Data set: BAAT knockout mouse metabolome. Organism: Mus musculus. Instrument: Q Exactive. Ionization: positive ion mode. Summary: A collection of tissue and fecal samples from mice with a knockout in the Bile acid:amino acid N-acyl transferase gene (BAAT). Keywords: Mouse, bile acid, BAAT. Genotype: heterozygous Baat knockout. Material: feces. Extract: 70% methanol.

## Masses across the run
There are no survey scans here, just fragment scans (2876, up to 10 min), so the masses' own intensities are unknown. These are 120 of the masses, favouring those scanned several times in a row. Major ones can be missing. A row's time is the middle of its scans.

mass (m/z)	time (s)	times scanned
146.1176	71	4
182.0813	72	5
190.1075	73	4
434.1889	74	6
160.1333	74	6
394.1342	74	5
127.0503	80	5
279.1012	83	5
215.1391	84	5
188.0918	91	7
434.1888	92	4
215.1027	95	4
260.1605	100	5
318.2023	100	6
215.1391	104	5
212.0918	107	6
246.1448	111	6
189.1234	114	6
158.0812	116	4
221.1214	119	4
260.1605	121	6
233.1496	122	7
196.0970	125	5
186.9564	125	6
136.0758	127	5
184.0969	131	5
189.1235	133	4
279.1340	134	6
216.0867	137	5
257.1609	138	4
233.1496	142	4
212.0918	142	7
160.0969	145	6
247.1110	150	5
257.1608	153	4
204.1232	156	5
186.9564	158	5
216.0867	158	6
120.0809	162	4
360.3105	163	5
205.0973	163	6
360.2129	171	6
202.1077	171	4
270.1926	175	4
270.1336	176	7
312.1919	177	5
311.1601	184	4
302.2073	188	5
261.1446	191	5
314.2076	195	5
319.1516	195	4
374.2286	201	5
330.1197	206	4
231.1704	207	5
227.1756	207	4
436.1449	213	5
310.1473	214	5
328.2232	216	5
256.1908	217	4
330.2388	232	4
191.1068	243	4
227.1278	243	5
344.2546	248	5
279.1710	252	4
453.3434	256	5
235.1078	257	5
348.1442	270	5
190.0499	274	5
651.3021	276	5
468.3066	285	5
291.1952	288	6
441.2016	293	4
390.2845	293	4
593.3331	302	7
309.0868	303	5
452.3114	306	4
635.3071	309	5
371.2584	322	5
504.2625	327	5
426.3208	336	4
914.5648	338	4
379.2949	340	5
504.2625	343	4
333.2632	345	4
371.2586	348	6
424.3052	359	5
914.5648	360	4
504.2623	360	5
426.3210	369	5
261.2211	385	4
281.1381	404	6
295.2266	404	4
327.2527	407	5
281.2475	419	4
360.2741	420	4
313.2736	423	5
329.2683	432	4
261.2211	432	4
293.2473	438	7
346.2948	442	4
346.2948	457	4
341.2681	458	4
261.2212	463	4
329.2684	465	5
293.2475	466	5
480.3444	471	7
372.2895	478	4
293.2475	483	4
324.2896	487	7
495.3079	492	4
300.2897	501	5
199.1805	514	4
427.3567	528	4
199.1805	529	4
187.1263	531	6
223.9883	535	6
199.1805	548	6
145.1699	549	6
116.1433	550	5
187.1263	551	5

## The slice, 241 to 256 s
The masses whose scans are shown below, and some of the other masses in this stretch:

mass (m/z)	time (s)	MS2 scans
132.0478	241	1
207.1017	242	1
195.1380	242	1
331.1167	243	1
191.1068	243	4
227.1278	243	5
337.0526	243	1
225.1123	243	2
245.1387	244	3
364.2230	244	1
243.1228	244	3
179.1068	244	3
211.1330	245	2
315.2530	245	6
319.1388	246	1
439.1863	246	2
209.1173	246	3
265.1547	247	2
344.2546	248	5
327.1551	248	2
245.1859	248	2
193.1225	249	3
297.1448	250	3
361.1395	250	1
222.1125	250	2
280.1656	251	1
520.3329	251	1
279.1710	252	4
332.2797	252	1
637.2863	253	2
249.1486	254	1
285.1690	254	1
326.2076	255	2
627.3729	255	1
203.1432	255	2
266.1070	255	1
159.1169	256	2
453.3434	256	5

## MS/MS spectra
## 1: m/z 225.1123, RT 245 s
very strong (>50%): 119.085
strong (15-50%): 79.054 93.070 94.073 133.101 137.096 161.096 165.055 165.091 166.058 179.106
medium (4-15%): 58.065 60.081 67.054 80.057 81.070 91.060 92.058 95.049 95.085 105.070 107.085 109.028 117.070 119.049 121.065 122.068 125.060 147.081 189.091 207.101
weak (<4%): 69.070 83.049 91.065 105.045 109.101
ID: The ion is C12H17O4+.
Peak assignments: 67.054 C5H7+ (loss of C7H10O4); 79.054 C6H7+ (loss of C6H10O4); 81.070 C6H9+ (loss of C6H8O4); 93.070 C7H9+ (loss of C5H8O4); 95.049 C6H7O+ (loss of C6H10O3); 95.085 C7H11+ (loss of C5H6O4); 105.070 C8H9+ (loss of C4H8O4); 107.085 C8H11+ (loss of C4H6O4); 109.028 C6H5O2+ (loss of C6H12O2); 117.070 C9H9+ (loss of C3H8O4); 119.049 C8H7O+ (loss of C4H10O3); 119.085 C9H11+ (loss of C3H6O4); 121.065 C8H9O+ (loss of C4H8O3); 125.060 C7H9O2+ (loss of C5H8O2); 133.101 C10H13+ (loss of C2H4O4); 137.096 C9H13O+ (loss of C3H4O3); 147.081 C10H11O+ (loss of C2H6O3); 161.096 C11H13O+ (loss of CH2O2 + H2O); 165.055 C9H9O3+ (loss of C3H8O); 165.091 C10H13O2+ (loss of C2H4O2); 179.106 C11H15O2+ (loss of CH2O2); 189.091 C12H13O2+ (loss of 2 H2O); 207.101 C12H15O3+ (loss of H2O)

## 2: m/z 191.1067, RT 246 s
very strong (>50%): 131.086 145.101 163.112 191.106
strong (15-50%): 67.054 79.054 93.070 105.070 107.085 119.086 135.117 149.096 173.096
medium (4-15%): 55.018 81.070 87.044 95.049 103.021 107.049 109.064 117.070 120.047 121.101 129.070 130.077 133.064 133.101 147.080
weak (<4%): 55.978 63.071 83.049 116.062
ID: The ion is C12H15O2+.
Peak assignments: 55.018 C3H3O+ (loss of C9H12O); 67.054 C5H7+ (loss of C7H8O2); 79.054 C6H7+ (loss of C6H8O2); 81.070 C6H9+ (loss of C6H6O2); 87.044 C4H7O2+ (loss of C8H8); 93.070 C7H9+ (loss of C5H6O2); 95.049 C6H7O+ (loss of C6H8O); 105.070 C8H9+ (loss of C4H6O2); 107.049 C7H7O+ (loss of C5H8O); 107.085 C8H11+ (loss of C4H4O2); 109.064 C7H9O+ (loss of C5H6O); 117.070 C9H9+ (loss of C3H6O2); 119.086 C9H11+ (loss of C3H4O2); 121.101 C9H13+ (loss of C3H2O2); 129.070 C10H9+ (loss of C2H6O2); 131.086 C10H11+ (loss of C2H4O2); 133.064 C9H9O+ (loss of C3H6O); 133.101 C10H13+ (loss of C2H2O2); 135.117 C10H15+ (loss of C2O2); 145.101 C11H13+ (loss of CH2O2); 147.080 C10H11O+ (loss of C2H4O); 149.096 C10H13O+ (loss of C2H2O); 163.112 C11H15O+ (loss of CO); 173.096 C12H13O+ (loss of H2O); 191.106 C12H15O2+ precursor

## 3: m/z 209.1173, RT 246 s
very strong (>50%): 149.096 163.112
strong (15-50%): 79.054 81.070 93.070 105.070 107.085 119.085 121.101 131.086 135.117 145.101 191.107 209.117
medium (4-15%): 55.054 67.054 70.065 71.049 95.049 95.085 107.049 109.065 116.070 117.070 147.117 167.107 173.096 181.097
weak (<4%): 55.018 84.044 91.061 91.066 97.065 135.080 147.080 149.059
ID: The ion is C12H17O3+.
Peak assignments: 55.054 C4H7+ (loss of C8H10O3); 67.054 C5H7+ (loss of C7H10O3); 71.049 C4H7O+ (loss of C8H10O2); 79.054 C6H7+ (loss of C6H10O3); 81.070 C6H9+ (loss of C6H8O3); 93.070 C7H9+ (loss of C5H8O3); 95.049 C6H7O+ (loss of C6H10O2); 95.085 C7H11+ (loss of C5H6O3); 105.070 C8H9+ (loss of C4H8O3); 107.049 C7H7O+ (loss of C5H10O2); 107.085 C8H11+ (loss of C4H6O3); 109.065 C7H9O+ (loss of C5H8O2); 117.070 C9H9+ (loss of C3H8O3); 119.085 C9H11+ (loss of C3H6O3); 121.101 C9H13+ (loss of C3H4O3); 131.086 C10H11+ (loss of C2H6O3); 135.117 C10H15+ (loss of C2H2O3); 145.101 C11H13+ (loss of CH2O2 + H2O); 147.117 C11H15+ (loss of CH2O3); 149.096 C10H13O+ (loss of C2H4O2); 163.112 C11H15O+ (loss of CH2O2); 167.107 C10H15O2+ (loss of C2H2O); 173.096 C12H13O+ (loss of 2 H2O); 191.107 C12H15O2+ (loss of H2O); 209.117 C12H17O3+ precursor

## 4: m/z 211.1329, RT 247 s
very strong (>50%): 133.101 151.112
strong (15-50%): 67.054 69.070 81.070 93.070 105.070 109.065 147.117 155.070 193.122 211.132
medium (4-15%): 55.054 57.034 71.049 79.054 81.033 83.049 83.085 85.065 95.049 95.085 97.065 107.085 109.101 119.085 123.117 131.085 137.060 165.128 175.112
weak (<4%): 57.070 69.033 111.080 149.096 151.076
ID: Neutral formula C12H18O3 ([M+H]+); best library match Jasmonic acid, SMILES CCC=CCC1C(=O)CCC1CC(=O)O.
Peak assignments: 55.054 C4H7+ (piece *C=CCC); 57.070 C4H9+ (piece *C=CCC); 67.054 C5H7+ (loss of C7H12O3); 69.070 C5H9+ (piece *CC=CCC); 71.049 C4H7O+ (loss of C8H12O2); 79.054 C6H7+ (loss of C6H12O3); 81.070 C6H9+ (loss of C6H10O3); 83.049 C5H7O+ (loss of C7H12O2); 83.085 C6H11+ (loss of C6H8O3); 85.065 C5H9O+ (loss of C7H10O2); 93.070 C7H9+ (loss of C5H10O3); 95.049 C6H7O+ (loss of C6H12O2); 95.085 C7H11+ (loss of C5H8O3); 97.065 C6H9O+ (loss of C6H10O2); 105.070 C8H9+ (loss of C4H10O3); 107.085 C8H11+ (loss of C4H8O3); 109.065 C7H9O+ (loss of C5H10O2); 109.101 C8H13+ (loss of C4H6O3); 119.085 C9H11+ (loss of C3H8O3); 123.117 C9H15+ (loss of C3H4O3); 131.085 C10H11+; 133.101 C10H13+ (loss of C2H6O3); 137.060 C8H9O2+ (loss of C4H10O); 147.117 C11H15+ (loss of CH2O2 + H2O); 149.096 C10H13O+ (loss of C2H6O2); 151.076 C9H11O2+ (loss of C3H8O); 151.112 C10H15O+ (piece *C1CCC(=O)C1CC=CCC); 155.070 C8H11O3+ (piece *CC1C(=O)CCC1CC(=O)O); 165.128 C11H17O+ (loss of CH2O2); 175.112 C12H15O+ (loss of 2 H2O); 193.122 C12H17O2+ (loss of H2O); 211.132 C12H19O3+ precursor

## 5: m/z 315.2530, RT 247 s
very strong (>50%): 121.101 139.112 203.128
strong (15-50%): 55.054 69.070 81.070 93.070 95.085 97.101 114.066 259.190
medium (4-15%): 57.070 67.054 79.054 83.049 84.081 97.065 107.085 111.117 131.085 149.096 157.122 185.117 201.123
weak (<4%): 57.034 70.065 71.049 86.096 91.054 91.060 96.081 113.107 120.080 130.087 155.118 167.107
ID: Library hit: Dibutyl sebacate; C18H34O4; [M+H]+; CCCCOC(=O)CCCCCCCCC(=O)OCCCC.
Peak assignments: 55.054 C4H7+; 57.034 C3H5O+; 57.070 C4H9+ (piece *CCCC); 67.054 C5H7+; 69.070 C5H9+; 71.049 C4H7O+; 79.054 C6H7+; 81.070 C6H9+; 83.049 C5H7O+; 91.054 C7H7+; 93.070 C7H9+; 95.085 C7H11+; 97.065 C6H9O+; 97.101 C7H13+; 107.085 C8H11+; 111.117 C8H15+; 121.101 C9H13+; 131.085 C10H11+; 139.112 C9H15O+ (loss of C9H20O3); 149.096 C10H13O+; 157.122 C9H17O2+ (piece *CCCCC(=O)OCCCC); 167.107 C10H15O2+; 185.117 C10H17O3+ (loss of C8H18O); 203.128 C10H19O4+ (loss of C8H16); 259.190 C14H27O4+ (piece *OC(=O)CCCCCCCCC(=O)OCCCC)

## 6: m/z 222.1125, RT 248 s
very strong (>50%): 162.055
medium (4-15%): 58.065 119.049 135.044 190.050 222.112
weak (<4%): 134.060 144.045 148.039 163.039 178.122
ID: The ion is C12H16NO3+.
Peak assignments: 58.065 C3H8N+ (loss of C9H8O3); 119.049 C8H7O+ (loss of C4H9NO2); 135.044 C8H7O2+ (loss of C4H9NO); 162.055 C9H8NO2+ (loss of C3H8O); 222.112 C12H16NO3+ precursor

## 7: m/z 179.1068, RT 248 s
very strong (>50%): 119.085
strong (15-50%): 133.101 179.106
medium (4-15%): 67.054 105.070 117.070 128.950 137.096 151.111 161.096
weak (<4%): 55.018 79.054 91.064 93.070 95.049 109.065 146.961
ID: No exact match. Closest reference: 3-hydroxy-4,6-nonadienoic acid, CCC=CC=CC(O)CC(=O)O ([M+H-H2O]+ 153.0910), shifted by +26.0157 (+C2H2). That gives C11H15O2+. Most simply C2H2 more (two carbons and a double bond), position undetermined. The formula is firmer than the structure.
Peak assignments: 55.018 C3H3O+ (loss of C8H12O); 67.054 C5H7+ (loss of C6H8O2); 79.054 C6H7+ (loss of C5H8O2); 93.070 C7H9+ (loss of C4H6O2); 95.049 C6H7O+ (loss of C5H8O); 105.070 C8H9+ (loss of C3H6O2); 109.065 C7H9O+ (loss of C4H6O); 117.070 C9H9+ (loss of C2H6O2); 119.085 C9H11+ (loss of C2H4O2); 133.101 C10H13+ (loss of CH2O2); 137.096 C9H13O+ (loss of C2H2O); 161.096 C11H13O+ (loss of H2O); 179.106 C11H15O2+ precursor

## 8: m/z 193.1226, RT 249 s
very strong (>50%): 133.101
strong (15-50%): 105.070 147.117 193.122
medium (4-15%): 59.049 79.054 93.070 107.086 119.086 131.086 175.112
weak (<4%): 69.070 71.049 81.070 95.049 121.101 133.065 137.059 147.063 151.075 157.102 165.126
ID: Comes out with scan 4, and together they fit one molecule, C12H18O3, as [M+H]+ there and [M+H-H2O]+ here. The ion is then C12H17O2+.
Peak assignments: 59.049 C3H7O+ (loss of C9H10O); 79.054 C6H7+ (loss of C6H10O2); 93.070 C7H9+ (loss of C5H8O2); 105.070 C8H9+ (loss of C4H8O2); 107.086 C8H11+ (loss of C4H6O2); 119.086 C9H11+ (loss of C3H6O2); 131.086 C10H11+ (loss of C2H6O2); 133.101 C10H13+ (loss of C2H4O2); 147.117 C11H15+ (loss of CH2O2); 175.112 C12H15O+ (loss of H2O); 193.122 C12H17O2+ precursor

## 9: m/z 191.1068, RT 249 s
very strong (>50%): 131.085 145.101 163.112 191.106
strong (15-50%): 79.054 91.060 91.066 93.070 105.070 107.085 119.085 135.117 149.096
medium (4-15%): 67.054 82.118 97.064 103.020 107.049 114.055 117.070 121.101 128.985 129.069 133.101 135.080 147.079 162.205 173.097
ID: The ion is C12H15O2+.
Peak assignments: 67.054 C5H7+ (loss of C7H8O2); 79.054 C6H7+ (loss of C6H8O2); 93.070 C7H9+ (loss of C5H6O2); 97.064 C6H9O+ (loss of C6H6O); 105.070 C8H9+ (loss of C4H6O2); 107.049 C7H7O+ (loss of C5H8O); 107.085 C8H11+ (loss of C4H4O2); 117.070 C9H9+ (loss of C3H6O2); 119.085 C9H11+ (loss of C3H4O2); 121.101 C9H13+ (loss of C3H2O2); 129.069 C10H9+ (loss of C2H6O2); 131.085 C10H11+ (loss of C2H4O2); 133.101 C10H13+ (loss of C2H2O2); 135.080 C9H11O+ (loss of C3H4O); 135.117 C10H15+ (loss of C2O2); 145.101 C11H13+ (loss of CH2O2); 149.096 C10H13O+ (loss of C2H2O); 163.112 C11H15O+ (loss of CO); 173.097 C12H13O+ (loss of H2O); 191.106 C12H15O2+ precursor

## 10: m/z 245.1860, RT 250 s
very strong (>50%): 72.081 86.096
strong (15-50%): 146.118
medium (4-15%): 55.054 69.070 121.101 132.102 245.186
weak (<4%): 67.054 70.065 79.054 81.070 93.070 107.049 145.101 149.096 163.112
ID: C12H25N2O3+; most likely C12H24N2O3 as [M+H]+. No structure assigned.
Peak assignments: 55.054 C4H7+ (loss of C8H18N2O3); 69.070 C5H9+ (loss of C7H16N2O3); 72.081 C4H10N+ (loss of C8H15NO3); 86.096 C5H12N+ (loss of C7H13NO3); 121.101 C9H13+; 132.102 C6H14NO2+ (loss of C6H11NO); 146.118 C7H16NO2+ (loss of C5H9NO); 245.186 C12H25N2O3+ precursor

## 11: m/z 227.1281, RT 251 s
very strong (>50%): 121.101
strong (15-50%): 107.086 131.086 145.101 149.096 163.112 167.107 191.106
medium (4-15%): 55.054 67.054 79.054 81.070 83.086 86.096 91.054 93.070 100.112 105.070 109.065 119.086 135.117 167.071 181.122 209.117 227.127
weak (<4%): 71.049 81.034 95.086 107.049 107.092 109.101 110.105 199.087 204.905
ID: The ion is C12H19O4+.
Peak assignments: 55.054 C4H7+ (loss of C8H12O4); 67.054 C5H7+ (loss of C7H12O4); 79.054 C6H7+ (loss of C6H12O4); 81.070 C6H9+ (loss of C6H10O4); 83.086 C6H11+ (loss of C6H8O4); 91.054 C7H7+ (loss of C5H12O4); 93.070 C7H9+ (loss of C5H10O4); 105.070 C8H9+ (loss of C4H10O4); 107.086 C8H11+ (loss of C4H8O4); 109.065 C7H9O+ (loss of C5H10O3); 119.086 C9H11+ (loss of C3H8O4); 121.101 C9H13+ (loss of C3H6O4); 131.086 C10H11+; 135.117 C10H15+ (loss of C2H4O4); 145.101 C11H13+; 149.096 C10H13O+ (loss of C2H6O3); 163.112 C11H15O+ (loss of CH2O2 + H2O); 167.071 C9H11O3+ (loss of C3H8O); 167.107 C10H15O2+ (loss of C2H4O2); 181.122 C11H17O2+ (loss of CH2O2); 191.106 C12H15O2+ (loss of 2 H2O); 209.117 C12H17O3+ (loss of H2O); 227.127 C12H19O4+ precursor

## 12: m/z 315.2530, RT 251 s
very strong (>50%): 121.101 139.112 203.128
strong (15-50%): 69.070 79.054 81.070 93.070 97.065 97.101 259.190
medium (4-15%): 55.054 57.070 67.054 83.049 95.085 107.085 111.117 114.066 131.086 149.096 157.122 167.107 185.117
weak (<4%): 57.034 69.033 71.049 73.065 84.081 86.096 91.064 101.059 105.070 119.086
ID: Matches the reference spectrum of Dibutyl sebacate. Formula C18H34O4, ion [M+H]+, structure CCCCOC(=O)CCCCCCCCC(=O)OCCCC. Stereochemistry is not determined.
Peak assignments: 55.054 C4H7+; 57.034 C3H5O+; 57.070 C4H9+ (piece *CCCC); 67.054 C5H7+; 69.033 C4H5O+; 69.070 C5H9+; 71.049 C4H7O+; 73.065 C4H9O+ (piece *OCCCC); 79.054 C6H7+; 81.070 C6H9+; 83.049 C5H7O+; 93.070 C7H9+; 95.085 C7H11+; 97.065 C6H9O+; 97.101 C7H13+; 101.059 C5H9O2+ (piece *C(=O)OCCCC); 105.070 C8H9+; 107.085 C8H11+; 111.117 C8H15+; 119.086 C9H11+; 121.101 C9H13+; 131.086 C10H11+; 139.112 C9H15O+ (loss of C9H20O3); 149.096 C10H13O+; 157.122 C9H17O2+ (piece *CCCCC(=O)OCCCC); 167.107 C10H15O2+; 185.117 C10H17O3+ (loss of C8H18O); 203.128 C10H19O4+ (loss of C8H16); 259.190 C14H27O4+ (piece *OC(=O)CCCCCCCCC(=O)OCCCC)

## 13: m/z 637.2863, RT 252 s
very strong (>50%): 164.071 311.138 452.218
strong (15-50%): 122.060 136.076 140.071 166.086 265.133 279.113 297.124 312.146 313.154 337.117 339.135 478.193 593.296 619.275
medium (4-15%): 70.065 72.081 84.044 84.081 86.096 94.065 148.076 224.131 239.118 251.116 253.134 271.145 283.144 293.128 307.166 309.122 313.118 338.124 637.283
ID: C33H41N4O9+; most likely C33H40N4O9 as [M+H]+. No structure assigned. Likely class: Tetrapyrroles and derivatives.
Peak assignments: 70.065 C4H8N+; 72.081 C4H10N+; 84.044 C4H6NO+; 84.081 C5H10N+; 86.096 C5H12N+; 94.065 C6H8N+; 122.060 C7H8NO+; 136.076 C8H10NO+; 140.071 C7H10NO2+; 148.076 C9H10NO+; 164.071 C9H10NO2+; 166.086 C9H12NO2+; 239.118 C15H15N2O+; 253.134 C16H17N2O+; 265.133 C17H17N2O+; 271.145 C16H19N2O2+; 279.113 C17H15N2O2+; 283.144 C17H19N2O2+; 293.128 C18H17N2O2+; 297.124 C17H17N2O3+; 307.166 C16H23N2O4+; 309.122 C18H17N2O3+; 311.138 C18H19N2O3+; 312.146 C18H20N2O3+•; 313.118 C17H17N2O4+; 313.154 C18H21N2O3+; 337.117 C19H17N2O4+; 338.124 C16H20NO7+; 339.135 C19H19N2O4+; 452.218 C25H30N3O5+ (loss of C8H11NO4); 478.193 C23H30N2O9+•; 593.296 C32H41N4O7+ (loss of CO2); 619.275 C33H39N4O8+ (loss of H2O); 637.283 C33H41N4O9+ precursor
Possible structures for C33H40N4O9 [M+H]+ (probability): CC1=C(CCC(=O)O)C(=Cc2[nH]c(CC3NC(=O)C(C(O)CO)=C3C)c(C)c2CCC(=O)O)N=C1C=C1NC(=O)C(C)=C1CCO (in silico), p=6%; Cc1c(C=O)[nH]c(Cc2[nH]c3c(c2C)C(=O)C(C(=O)O)C3c2[nH]c(CC3NC(=O)C(CO)C3C)c(C)c2CCC(=O)O)c1CCO (in silico), p=5%; other, p=89%

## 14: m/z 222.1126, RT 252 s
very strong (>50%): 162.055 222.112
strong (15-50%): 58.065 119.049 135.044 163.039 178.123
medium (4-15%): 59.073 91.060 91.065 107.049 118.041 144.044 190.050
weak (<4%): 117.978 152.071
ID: The ion is C12H16NO3+.
Peak assignments: 58.065 C3H8N+ (loss of C9H8O3); 107.049 C7H7O+ (loss of C5H9NO2); 118.041 C8H6O+•; 119.049 C8H7O+ (loss of C4H9NO2); 135.044 C8H7O2+ (loss of C4H9NO); 144.044 C9H6NO+; 162.055 C9H8NO2+ (loss of C3H8O); 163.039 C9H7O3+ (loss of C3H9N); 178.123 C11H16NO+ (loss of CO2); 222.112 C12H16NO3+ precursor

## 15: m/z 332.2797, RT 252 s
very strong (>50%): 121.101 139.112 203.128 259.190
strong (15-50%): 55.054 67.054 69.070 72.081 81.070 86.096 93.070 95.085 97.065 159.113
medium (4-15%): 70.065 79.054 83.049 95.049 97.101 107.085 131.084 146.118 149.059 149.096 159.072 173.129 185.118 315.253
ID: The ion is C18H38NO4+.
Peak assignments: 55.054 C4H7+; 67.054 C5H7+; 69.070 C5H9+; 79.054 C6H7+; 81.070 C6H9+; 83.049 C5H7O+; 93.070 C7H9+; 95.049 C6H7O+; 95.085 C7H11+; 97.065 C6H9O+; 97.101 C7H13+; 107.085 C8H11+; 121.101 C9H13+; 139.112 C9H15O+; 149.096 C10H13O+; 203.128 C10H19O4+ (loss of C8H19N); 259.190 C14H27O4+ (loss of C4H11N); 315.253 C18H35O4+ (loss of NH3)

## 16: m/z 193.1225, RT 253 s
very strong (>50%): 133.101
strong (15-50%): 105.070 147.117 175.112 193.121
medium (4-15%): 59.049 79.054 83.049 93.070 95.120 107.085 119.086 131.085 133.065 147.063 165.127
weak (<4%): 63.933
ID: Comes out with scan 4, and together they fit one molecule, C12H18O3, as [M+H]+ there and [M+H-H2O]+ here. So this ion is probably C12H17O2+.
Peak assignments: 59.049 C3H7O+ (loss of C9H10O); 79.054 C6H7+ (loss of C6H10O2); 83.049 C5H7O+ (loss of C7H10O); 93.070 C7H9+ (loss of C5H8O2); 105.070 C8H9+ (loss of C4H8O2); 107.085 C8H11+ (loss of C4H6O2); 119.086 C9H11+ (loss of C3H6O2); 131.085 C10H11+ (loss of C2H6O2); 133.065 C9H9O+ (loss of C3H8O); 133.101 C10H13+ (loss of C2H4O2); 147.117 C11H15+ (loss of CH2O2); 165.127 C11H17O+ (loss of CO); 175.112 C12H15O+ (loss of H2O); 193.121 C12H17O2+ precursor

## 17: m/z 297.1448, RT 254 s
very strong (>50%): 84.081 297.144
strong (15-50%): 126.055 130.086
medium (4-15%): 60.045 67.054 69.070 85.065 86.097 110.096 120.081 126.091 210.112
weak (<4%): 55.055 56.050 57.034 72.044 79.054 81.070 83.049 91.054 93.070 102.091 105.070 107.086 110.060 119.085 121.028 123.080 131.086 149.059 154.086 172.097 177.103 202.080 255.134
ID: C14H21N2O5+; most likely C14H20N2O5 as [M+H]+. No structure assigned.
Peak assignments: 60.045 C2H6NO+; 67.054 C5H7+; 69.070 C5H9+; 83.049 C5H7O+; 84.081 C5H10N+; 85.065 C5H9O+; 86.097 C5H12N+; 93.070 C7H9+; 110.096 C7H12N+ (loss of C7H9NO5); 120.081 C8H10N+ (loss of C6H11NO5); 123.080 C8H11O+ (loss of C6H10N2O4); 126.055 C6H8NO2+ (loss of C8H13NO3); 126.091 C7H12NO+ (loss of C7H9NO4); 130.086 C6H12NO2+ (loss of C8H9NO3); 154.086 C8H12NO2+ (loss of C6H9NO3); 210.112 C11H16NO3+ (loss of C3H5NO2); 255.134 C12H19N2O4+ (loss of C2H2O); 297.144 C14H21N2O5+ precursor
Possible structures for C14H20N2O5 [M+H]+ (probability): CC(=O)NC(CCCCn1cc(O)c(=O)cc1C)C(=O)O (in silico), p=10%; CC(=O)NC(CCCCn1ccc(=O)c(O)c1C)C(=O)O (in silico), p=7%; other, p=83%

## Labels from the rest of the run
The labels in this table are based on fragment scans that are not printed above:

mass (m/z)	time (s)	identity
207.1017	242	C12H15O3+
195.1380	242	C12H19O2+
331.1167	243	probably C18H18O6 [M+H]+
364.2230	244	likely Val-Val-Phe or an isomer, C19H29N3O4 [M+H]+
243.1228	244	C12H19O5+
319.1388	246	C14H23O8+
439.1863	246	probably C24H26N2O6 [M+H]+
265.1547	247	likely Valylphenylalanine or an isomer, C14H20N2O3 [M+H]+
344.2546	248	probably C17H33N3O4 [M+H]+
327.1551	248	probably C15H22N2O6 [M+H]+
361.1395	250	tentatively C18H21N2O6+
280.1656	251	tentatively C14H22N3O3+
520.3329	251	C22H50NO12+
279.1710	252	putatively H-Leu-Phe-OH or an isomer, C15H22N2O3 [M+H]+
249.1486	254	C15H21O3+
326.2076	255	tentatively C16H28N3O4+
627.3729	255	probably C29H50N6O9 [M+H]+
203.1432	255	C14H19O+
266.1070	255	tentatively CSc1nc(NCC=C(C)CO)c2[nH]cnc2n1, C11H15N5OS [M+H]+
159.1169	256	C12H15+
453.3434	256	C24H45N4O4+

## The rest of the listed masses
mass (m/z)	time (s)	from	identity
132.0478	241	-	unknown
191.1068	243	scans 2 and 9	C12H15O2+
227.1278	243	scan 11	C12H19O4+
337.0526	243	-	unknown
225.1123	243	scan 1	C12H17O4+
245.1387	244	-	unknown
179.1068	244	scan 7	C11H15O2+
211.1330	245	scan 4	putatively Jasmonic acid, C12H18O3 [M+H]+
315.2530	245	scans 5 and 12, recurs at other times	putatively Dibutyl sebacate, C18H34O4 [M+H]+, usually a lab contaminant (perhaps background, or a peak's tail)
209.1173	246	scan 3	C12H17O3+
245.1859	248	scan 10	probably C12H24N2O3 [M+H]+
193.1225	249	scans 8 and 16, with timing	probably [M+H-H2O]+ of the molecule that gives 211.1330 (putatively Jasmonic acid)
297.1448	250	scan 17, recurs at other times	probably C14H20N2O5 [M+H]+ (perhaps background, or a peak's tail)
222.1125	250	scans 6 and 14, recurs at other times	C12H16NO3+ (perhaps background, or a peak's tail)
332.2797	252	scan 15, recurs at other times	C18H38NO4+ (perhaps background, or a peak's tail)
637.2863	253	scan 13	probably C33H40N4O9 [M+H]+
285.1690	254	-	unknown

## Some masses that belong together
- At 245 s, 2 masses probably come from one molecule, putatively Jasmonic acid (C12H18O3): 211.1330 [M+H]+ and 193.1225 [M+H-H2O]+.